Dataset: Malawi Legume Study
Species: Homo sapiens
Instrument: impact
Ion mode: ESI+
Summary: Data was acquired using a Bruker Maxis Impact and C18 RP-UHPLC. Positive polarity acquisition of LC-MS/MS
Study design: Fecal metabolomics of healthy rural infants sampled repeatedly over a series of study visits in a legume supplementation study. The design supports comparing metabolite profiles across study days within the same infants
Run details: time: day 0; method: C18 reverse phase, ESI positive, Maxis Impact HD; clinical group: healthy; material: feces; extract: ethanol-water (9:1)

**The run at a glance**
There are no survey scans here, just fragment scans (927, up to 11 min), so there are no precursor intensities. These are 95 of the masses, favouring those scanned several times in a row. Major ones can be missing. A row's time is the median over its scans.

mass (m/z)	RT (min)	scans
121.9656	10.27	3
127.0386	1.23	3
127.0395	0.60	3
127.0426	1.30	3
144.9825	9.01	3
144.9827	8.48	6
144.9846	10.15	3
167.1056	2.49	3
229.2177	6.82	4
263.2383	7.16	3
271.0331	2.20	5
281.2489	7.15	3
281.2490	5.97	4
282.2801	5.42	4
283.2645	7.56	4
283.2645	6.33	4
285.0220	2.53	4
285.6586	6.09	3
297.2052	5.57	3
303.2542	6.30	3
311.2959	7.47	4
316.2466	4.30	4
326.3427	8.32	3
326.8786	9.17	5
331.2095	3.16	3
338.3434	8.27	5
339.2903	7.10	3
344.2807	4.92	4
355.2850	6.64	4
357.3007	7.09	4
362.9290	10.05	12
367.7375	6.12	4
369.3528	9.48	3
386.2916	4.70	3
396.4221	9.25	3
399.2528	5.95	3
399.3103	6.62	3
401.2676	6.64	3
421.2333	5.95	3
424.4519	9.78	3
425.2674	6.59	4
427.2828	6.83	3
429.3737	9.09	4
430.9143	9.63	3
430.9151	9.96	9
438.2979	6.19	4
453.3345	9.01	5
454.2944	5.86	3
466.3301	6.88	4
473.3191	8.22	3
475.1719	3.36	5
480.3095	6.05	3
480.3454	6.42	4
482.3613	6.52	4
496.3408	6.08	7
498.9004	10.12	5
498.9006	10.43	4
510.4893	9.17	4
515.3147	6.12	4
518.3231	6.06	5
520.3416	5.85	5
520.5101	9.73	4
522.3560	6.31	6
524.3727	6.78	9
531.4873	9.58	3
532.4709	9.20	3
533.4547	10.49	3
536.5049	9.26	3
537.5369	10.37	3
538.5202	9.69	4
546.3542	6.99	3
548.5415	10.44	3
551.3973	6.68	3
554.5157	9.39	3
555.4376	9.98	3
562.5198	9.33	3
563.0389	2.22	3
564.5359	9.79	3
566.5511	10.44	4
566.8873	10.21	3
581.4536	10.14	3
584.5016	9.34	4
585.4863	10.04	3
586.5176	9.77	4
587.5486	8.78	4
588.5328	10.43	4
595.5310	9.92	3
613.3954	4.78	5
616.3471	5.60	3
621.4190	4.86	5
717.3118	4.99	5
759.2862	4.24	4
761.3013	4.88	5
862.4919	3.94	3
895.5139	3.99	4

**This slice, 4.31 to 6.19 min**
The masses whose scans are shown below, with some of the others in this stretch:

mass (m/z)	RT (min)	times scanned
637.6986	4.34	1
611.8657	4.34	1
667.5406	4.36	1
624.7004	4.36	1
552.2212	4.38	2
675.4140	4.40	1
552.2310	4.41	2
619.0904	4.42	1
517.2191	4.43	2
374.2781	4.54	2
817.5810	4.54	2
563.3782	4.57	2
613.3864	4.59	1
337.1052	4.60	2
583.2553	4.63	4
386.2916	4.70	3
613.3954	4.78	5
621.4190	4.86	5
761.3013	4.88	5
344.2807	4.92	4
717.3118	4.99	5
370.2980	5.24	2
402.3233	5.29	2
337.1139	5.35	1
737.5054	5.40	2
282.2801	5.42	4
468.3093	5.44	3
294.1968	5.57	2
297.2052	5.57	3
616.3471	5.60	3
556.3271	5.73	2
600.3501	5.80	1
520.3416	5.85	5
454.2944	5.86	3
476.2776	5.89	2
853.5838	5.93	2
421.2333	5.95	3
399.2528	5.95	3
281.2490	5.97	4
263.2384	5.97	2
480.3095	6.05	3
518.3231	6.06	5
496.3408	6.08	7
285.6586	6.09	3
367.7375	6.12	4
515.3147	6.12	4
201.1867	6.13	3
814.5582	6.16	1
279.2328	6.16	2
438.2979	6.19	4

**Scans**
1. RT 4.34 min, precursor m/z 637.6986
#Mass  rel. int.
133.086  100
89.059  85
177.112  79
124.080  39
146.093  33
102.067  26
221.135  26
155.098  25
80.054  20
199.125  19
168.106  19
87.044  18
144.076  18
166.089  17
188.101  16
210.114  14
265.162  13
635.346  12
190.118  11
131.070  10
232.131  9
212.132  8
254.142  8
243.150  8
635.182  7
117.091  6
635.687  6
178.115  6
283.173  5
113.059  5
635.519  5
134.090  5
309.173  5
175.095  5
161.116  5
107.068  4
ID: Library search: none. No confident formula. Fragments with one fitting formula: 166.089 C9H12NO2+, 89.059 C4H9O2+, 87.044 C4H7O2+.

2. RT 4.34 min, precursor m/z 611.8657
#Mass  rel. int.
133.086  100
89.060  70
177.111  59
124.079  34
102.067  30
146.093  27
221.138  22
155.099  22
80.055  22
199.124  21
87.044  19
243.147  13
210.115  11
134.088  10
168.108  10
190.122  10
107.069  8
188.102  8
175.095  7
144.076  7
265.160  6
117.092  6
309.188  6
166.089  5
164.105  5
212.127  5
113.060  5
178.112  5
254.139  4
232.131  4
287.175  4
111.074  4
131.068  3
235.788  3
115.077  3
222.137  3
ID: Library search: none. No confident formula. Fragments with one fitting formula: 89.060 C4H9O2+, 87.044 C4H7O2+.

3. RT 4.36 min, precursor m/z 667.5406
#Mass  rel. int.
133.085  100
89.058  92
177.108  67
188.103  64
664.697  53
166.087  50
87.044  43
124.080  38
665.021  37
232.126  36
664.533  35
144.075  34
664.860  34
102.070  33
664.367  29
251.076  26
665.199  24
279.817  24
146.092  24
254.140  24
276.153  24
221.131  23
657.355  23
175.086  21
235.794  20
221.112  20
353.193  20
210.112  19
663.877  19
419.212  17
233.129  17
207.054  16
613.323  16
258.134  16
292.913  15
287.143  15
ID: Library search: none. No confident formula. Fragments with one fitting formula: 146.092 C5H12N3O2+, 87.044 C4H7O2+.

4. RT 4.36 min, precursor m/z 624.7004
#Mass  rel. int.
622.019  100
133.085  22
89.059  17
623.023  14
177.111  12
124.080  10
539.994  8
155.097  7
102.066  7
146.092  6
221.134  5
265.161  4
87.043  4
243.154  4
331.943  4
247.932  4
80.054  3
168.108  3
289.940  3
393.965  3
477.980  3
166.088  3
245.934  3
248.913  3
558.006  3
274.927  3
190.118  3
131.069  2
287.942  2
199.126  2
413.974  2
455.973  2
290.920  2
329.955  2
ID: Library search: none. No confident formula. Fragments with one fitting formula: 102.066 C3H8N3O+, 89.059 C4H9O2+.

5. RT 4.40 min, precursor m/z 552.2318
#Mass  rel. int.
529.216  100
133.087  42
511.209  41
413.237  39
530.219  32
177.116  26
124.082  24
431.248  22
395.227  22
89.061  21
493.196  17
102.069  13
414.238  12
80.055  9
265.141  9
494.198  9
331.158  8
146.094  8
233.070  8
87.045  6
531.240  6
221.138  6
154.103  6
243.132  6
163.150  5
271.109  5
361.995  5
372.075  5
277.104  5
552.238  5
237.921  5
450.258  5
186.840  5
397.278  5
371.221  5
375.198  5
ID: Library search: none. No confident formula. Fragments with one fitting formula: 163.150 C12H19+, 89.061 C4H9O2+, 87.045 C4H7O2+.

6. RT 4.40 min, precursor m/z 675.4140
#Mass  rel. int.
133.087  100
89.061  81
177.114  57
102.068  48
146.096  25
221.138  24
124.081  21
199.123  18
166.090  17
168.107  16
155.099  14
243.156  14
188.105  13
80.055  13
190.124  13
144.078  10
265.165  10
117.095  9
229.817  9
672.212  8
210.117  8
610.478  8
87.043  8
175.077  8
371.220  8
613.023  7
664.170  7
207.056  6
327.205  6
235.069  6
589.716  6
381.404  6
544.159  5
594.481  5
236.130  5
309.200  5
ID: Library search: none. No confident formula. Fragments with one fitting formula: 133.087 C6H13O3+, 89.061 C4H9O2+.

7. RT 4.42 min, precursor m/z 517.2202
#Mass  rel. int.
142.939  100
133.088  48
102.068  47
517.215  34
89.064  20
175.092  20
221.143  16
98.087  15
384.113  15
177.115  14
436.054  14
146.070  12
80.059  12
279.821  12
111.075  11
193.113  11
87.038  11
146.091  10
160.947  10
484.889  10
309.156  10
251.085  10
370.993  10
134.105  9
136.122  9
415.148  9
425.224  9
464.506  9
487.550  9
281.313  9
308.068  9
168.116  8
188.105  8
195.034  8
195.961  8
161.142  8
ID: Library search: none. No confident formula. Precursor loses C12H20O10 to 193.113. Fragments with one fitting formula: 161.142 C6H17N4O+.

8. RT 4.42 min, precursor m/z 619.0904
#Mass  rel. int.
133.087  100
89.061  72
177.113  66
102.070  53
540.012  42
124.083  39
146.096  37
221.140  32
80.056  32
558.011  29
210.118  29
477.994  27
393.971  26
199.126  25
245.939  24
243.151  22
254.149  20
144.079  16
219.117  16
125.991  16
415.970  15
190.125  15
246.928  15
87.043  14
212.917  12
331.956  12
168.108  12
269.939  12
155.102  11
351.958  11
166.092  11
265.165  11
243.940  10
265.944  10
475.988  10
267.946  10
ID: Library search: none. No confident formula. Fragments with one fitting formula: 133.087 C6H13O3+, 89.061 C4H9O2+.

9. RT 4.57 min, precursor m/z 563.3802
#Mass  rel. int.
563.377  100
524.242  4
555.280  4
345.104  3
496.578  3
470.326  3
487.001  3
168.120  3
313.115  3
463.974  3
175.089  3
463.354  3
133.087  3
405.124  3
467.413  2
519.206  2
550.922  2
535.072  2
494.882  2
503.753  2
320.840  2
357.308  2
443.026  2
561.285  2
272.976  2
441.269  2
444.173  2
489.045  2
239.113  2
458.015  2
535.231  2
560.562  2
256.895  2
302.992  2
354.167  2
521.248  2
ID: Ion formula probably C27H56NaO10+. Another ion of the same compound would help confirm this.

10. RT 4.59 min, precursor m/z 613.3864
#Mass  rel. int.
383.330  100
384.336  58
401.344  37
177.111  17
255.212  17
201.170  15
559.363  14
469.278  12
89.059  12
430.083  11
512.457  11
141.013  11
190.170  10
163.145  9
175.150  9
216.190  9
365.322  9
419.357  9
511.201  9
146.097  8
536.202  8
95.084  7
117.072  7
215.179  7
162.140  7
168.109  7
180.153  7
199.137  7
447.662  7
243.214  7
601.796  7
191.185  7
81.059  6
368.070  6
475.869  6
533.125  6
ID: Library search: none. No confident formula. Fragments with one fitting formula: 163.145 C7H19N2O2+, 89.059 C4H9O2+.

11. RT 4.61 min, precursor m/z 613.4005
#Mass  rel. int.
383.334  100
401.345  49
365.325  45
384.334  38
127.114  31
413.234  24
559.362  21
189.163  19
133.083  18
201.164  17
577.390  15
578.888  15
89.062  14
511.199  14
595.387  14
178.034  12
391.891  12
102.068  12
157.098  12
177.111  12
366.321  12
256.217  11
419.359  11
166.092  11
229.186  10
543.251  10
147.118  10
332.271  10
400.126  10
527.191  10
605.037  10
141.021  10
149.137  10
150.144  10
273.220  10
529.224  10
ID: Composition C33H57O10+; not identified further. This scan alone may not settle the call.

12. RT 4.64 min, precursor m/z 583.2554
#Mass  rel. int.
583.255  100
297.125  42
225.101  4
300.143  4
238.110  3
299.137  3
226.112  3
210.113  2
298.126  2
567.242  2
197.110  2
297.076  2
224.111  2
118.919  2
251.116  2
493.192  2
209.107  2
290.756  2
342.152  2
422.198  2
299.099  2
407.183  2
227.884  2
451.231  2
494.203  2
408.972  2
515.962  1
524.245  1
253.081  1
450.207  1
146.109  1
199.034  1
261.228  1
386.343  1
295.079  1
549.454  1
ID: Ion formula probably C33H35N4O6+.
Fragment ions:
210.113 C11H16NO3+
238.110 C12H16NO4+
251.116 C11H15N4O3+
297.125 C17H17N2O3+
299.137 C12H19N4O5+
493.192 C29H25N4O4+ (C4H10O2 lost)
583.255 C33H35N4O6+ precursor

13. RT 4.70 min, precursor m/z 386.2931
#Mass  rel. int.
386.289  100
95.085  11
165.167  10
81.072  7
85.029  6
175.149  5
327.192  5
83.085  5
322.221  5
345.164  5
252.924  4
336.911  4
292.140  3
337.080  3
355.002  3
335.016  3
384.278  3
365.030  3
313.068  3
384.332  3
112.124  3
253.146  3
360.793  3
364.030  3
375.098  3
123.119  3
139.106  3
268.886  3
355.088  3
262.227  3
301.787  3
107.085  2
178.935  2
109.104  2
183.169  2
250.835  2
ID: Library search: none. No confident formula. Fragments with one fitting formula: 85.029 C4H5O2+, 83.085 C6H11+.

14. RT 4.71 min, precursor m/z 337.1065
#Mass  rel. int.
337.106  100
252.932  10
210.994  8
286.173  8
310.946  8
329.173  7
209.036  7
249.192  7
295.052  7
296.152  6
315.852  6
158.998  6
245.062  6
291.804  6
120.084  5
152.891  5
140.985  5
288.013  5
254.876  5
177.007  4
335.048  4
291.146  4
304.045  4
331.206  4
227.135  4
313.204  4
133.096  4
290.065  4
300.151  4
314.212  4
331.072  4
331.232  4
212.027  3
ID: Ion formula probably C18H18NaO5+. Another ion of the same compound would help confirm this.

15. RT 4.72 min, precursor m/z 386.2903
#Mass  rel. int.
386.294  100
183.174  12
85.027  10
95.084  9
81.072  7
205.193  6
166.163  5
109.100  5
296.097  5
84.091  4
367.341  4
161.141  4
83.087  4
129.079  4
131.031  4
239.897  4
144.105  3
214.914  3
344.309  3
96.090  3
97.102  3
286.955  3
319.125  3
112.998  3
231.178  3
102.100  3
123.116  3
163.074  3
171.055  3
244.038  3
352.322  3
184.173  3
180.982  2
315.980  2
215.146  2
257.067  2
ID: Ion formula probably C21H40NO5+.

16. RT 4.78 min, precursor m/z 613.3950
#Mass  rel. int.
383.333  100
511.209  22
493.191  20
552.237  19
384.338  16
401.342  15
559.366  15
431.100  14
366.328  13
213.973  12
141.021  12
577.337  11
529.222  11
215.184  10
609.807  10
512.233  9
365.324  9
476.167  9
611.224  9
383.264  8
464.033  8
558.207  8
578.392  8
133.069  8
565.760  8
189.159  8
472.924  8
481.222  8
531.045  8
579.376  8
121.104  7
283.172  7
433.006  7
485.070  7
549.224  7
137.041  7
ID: Ion formula probably C33H57O10+.

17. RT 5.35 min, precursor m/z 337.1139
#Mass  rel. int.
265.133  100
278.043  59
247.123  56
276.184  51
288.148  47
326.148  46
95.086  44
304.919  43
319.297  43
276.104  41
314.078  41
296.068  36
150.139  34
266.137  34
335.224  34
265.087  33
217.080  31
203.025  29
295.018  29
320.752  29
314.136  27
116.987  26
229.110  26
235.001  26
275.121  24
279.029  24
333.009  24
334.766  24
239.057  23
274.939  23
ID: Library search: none. No confident formula. Precursor loses C3H9N to 278.043. Fragments with one fitting formula: 95.086 C7H11+.

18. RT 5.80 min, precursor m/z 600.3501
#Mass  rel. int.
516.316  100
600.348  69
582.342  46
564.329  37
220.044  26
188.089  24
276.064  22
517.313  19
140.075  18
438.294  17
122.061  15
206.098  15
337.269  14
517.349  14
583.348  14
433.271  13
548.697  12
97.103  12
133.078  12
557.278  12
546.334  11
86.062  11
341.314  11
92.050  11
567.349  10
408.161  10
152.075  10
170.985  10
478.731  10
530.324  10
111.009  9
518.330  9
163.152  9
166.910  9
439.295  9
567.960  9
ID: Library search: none. No confident formula. Precursor loses H2O to 582.342, 2 H2O to 564.329. Fragments with one fitting formula: 111.009 C5H3O3+, 92.050 C6H6N+, 86.062 C4H8NO+.

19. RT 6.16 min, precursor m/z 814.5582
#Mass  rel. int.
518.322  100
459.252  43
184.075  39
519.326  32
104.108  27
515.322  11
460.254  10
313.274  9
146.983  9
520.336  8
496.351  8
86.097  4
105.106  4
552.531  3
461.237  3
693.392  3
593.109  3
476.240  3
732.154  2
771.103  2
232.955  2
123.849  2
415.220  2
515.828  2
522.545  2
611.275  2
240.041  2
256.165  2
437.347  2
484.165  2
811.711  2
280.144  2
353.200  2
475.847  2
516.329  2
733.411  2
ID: Ion formula probably C44H81NO10P+. This scan alone may not settle the call.
Candidates, with the chance of each:
p-isopgf2-pc, CCCCCCCCCCCCCCCC(=O)OCC(COP(=O)([O-])OCC[N+](C)(C)C)OC(=O)CCCC=CCC1C(O)CC(O)C1C=CC(O)CCCCC as [M+H-H2O]+, p=12%
CCCCCCCCCCCCCCC=COCC(COP(=O)([O-])OCC[N+](C)(C)C)OC(=O)CCCC=CCC1C(=O)CC(O)C1C=CC(O)CCCCC as [M+H]+, p=6%
CCCCCCCCCCCCCCC=COCC(COP(=O)([O-])OCC[N+](C)(C)C)OC(=O)CCCC=CCC1C(O)CC(=O)C1C=CC(O)CCCCC as [M+H]+, p=4%
CCCCCCCCCCCCCCC=COC(COC(=O)CCCC=CCC1C(=O)CC(O)C1C=CC(O)CCCCC)COP(=O)([O-])OCC[N+](C)(C)C as [M+H]+, p=4%
CCC=CCC(O)C=CC1C2CC(OO2)C1CC=CCCCC(=O)OC(COCCCCCCCCCCCCCCCC)COP(=O)([O-])OCC[N+](C)(C)C as [M+H]+, p=3%
not listed, p=71%
Fragment ions:
86.097 C5H12N+
104.108 C5H14NO+
184.075 C5H15NO4P+
313.274 C19H37O3+
459.252 C23H40O7P+

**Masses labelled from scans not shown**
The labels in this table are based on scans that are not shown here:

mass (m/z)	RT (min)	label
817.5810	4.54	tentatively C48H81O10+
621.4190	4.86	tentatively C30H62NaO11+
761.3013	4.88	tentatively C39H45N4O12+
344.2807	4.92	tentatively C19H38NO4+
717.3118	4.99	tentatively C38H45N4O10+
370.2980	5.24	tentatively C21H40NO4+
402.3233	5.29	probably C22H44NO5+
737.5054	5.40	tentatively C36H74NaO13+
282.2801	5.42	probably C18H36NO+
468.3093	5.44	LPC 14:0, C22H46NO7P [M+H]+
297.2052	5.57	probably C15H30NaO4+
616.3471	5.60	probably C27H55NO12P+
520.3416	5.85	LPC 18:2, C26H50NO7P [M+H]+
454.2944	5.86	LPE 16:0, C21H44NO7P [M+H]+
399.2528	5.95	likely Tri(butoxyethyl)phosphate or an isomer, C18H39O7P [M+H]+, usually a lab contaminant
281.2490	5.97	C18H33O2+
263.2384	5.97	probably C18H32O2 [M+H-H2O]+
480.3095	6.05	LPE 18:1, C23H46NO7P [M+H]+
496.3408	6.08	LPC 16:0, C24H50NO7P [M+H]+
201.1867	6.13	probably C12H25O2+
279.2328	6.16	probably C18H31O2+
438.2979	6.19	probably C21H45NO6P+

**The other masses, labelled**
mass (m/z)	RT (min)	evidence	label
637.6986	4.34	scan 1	unknown
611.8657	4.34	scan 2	unknown
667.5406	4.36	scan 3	unknown
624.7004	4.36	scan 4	unknown
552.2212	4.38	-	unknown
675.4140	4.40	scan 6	unknown
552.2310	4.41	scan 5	unknown
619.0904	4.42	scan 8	unknown
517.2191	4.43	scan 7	unknown
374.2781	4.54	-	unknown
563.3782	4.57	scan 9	tentatively C27H56NaO10+
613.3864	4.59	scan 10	unknown
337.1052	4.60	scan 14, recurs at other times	tentatively C18H18NaO5+ (perhaps background, or a peak's tail)
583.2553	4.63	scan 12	tentatively C33H35N4O6+
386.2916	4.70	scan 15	tentatively C21H40NO5+
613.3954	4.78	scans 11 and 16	probably C33H57O10+
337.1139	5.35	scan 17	unknown
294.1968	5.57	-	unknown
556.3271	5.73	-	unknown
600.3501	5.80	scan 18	unknown
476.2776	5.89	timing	probably [M+Na]+ of the molecule that gives 454.2944 (LPE 16:0)
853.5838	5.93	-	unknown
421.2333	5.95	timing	probably [M+Na]+ of the molecule that gives 399.2528 (likely Tri(butoxyethyl)phosphate or an isomer), usually a lab contaminant
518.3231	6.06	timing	probably [M+Na]+ of the molecule that gives 496.3408 (LPC 16:0)
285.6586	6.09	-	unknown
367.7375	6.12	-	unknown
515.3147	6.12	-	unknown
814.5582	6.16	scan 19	tentatively C44H81NO10P+

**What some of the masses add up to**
- At 5.86 min, 2 masses probably come from one molecule, LPE 16:0 (C21H44NO7P): 454.2944 [M+H]+ and 476.2776 [M+Na]+.
- At 5.95 min, 2 masses probably come from one molecule, likely Tri(butoxyethyl)phosphate or an isomer (C18H39O7P), usually a lab contaminant: 399.2528 [M+H]+ and 421.2333 [M+Na]+.
- At 6.08 min, 2 masses probably come from one molecule, LPC 16:0 (C24H50NO7P): 496.3408 [M+H]+ and 518.3231 [M+Na]+.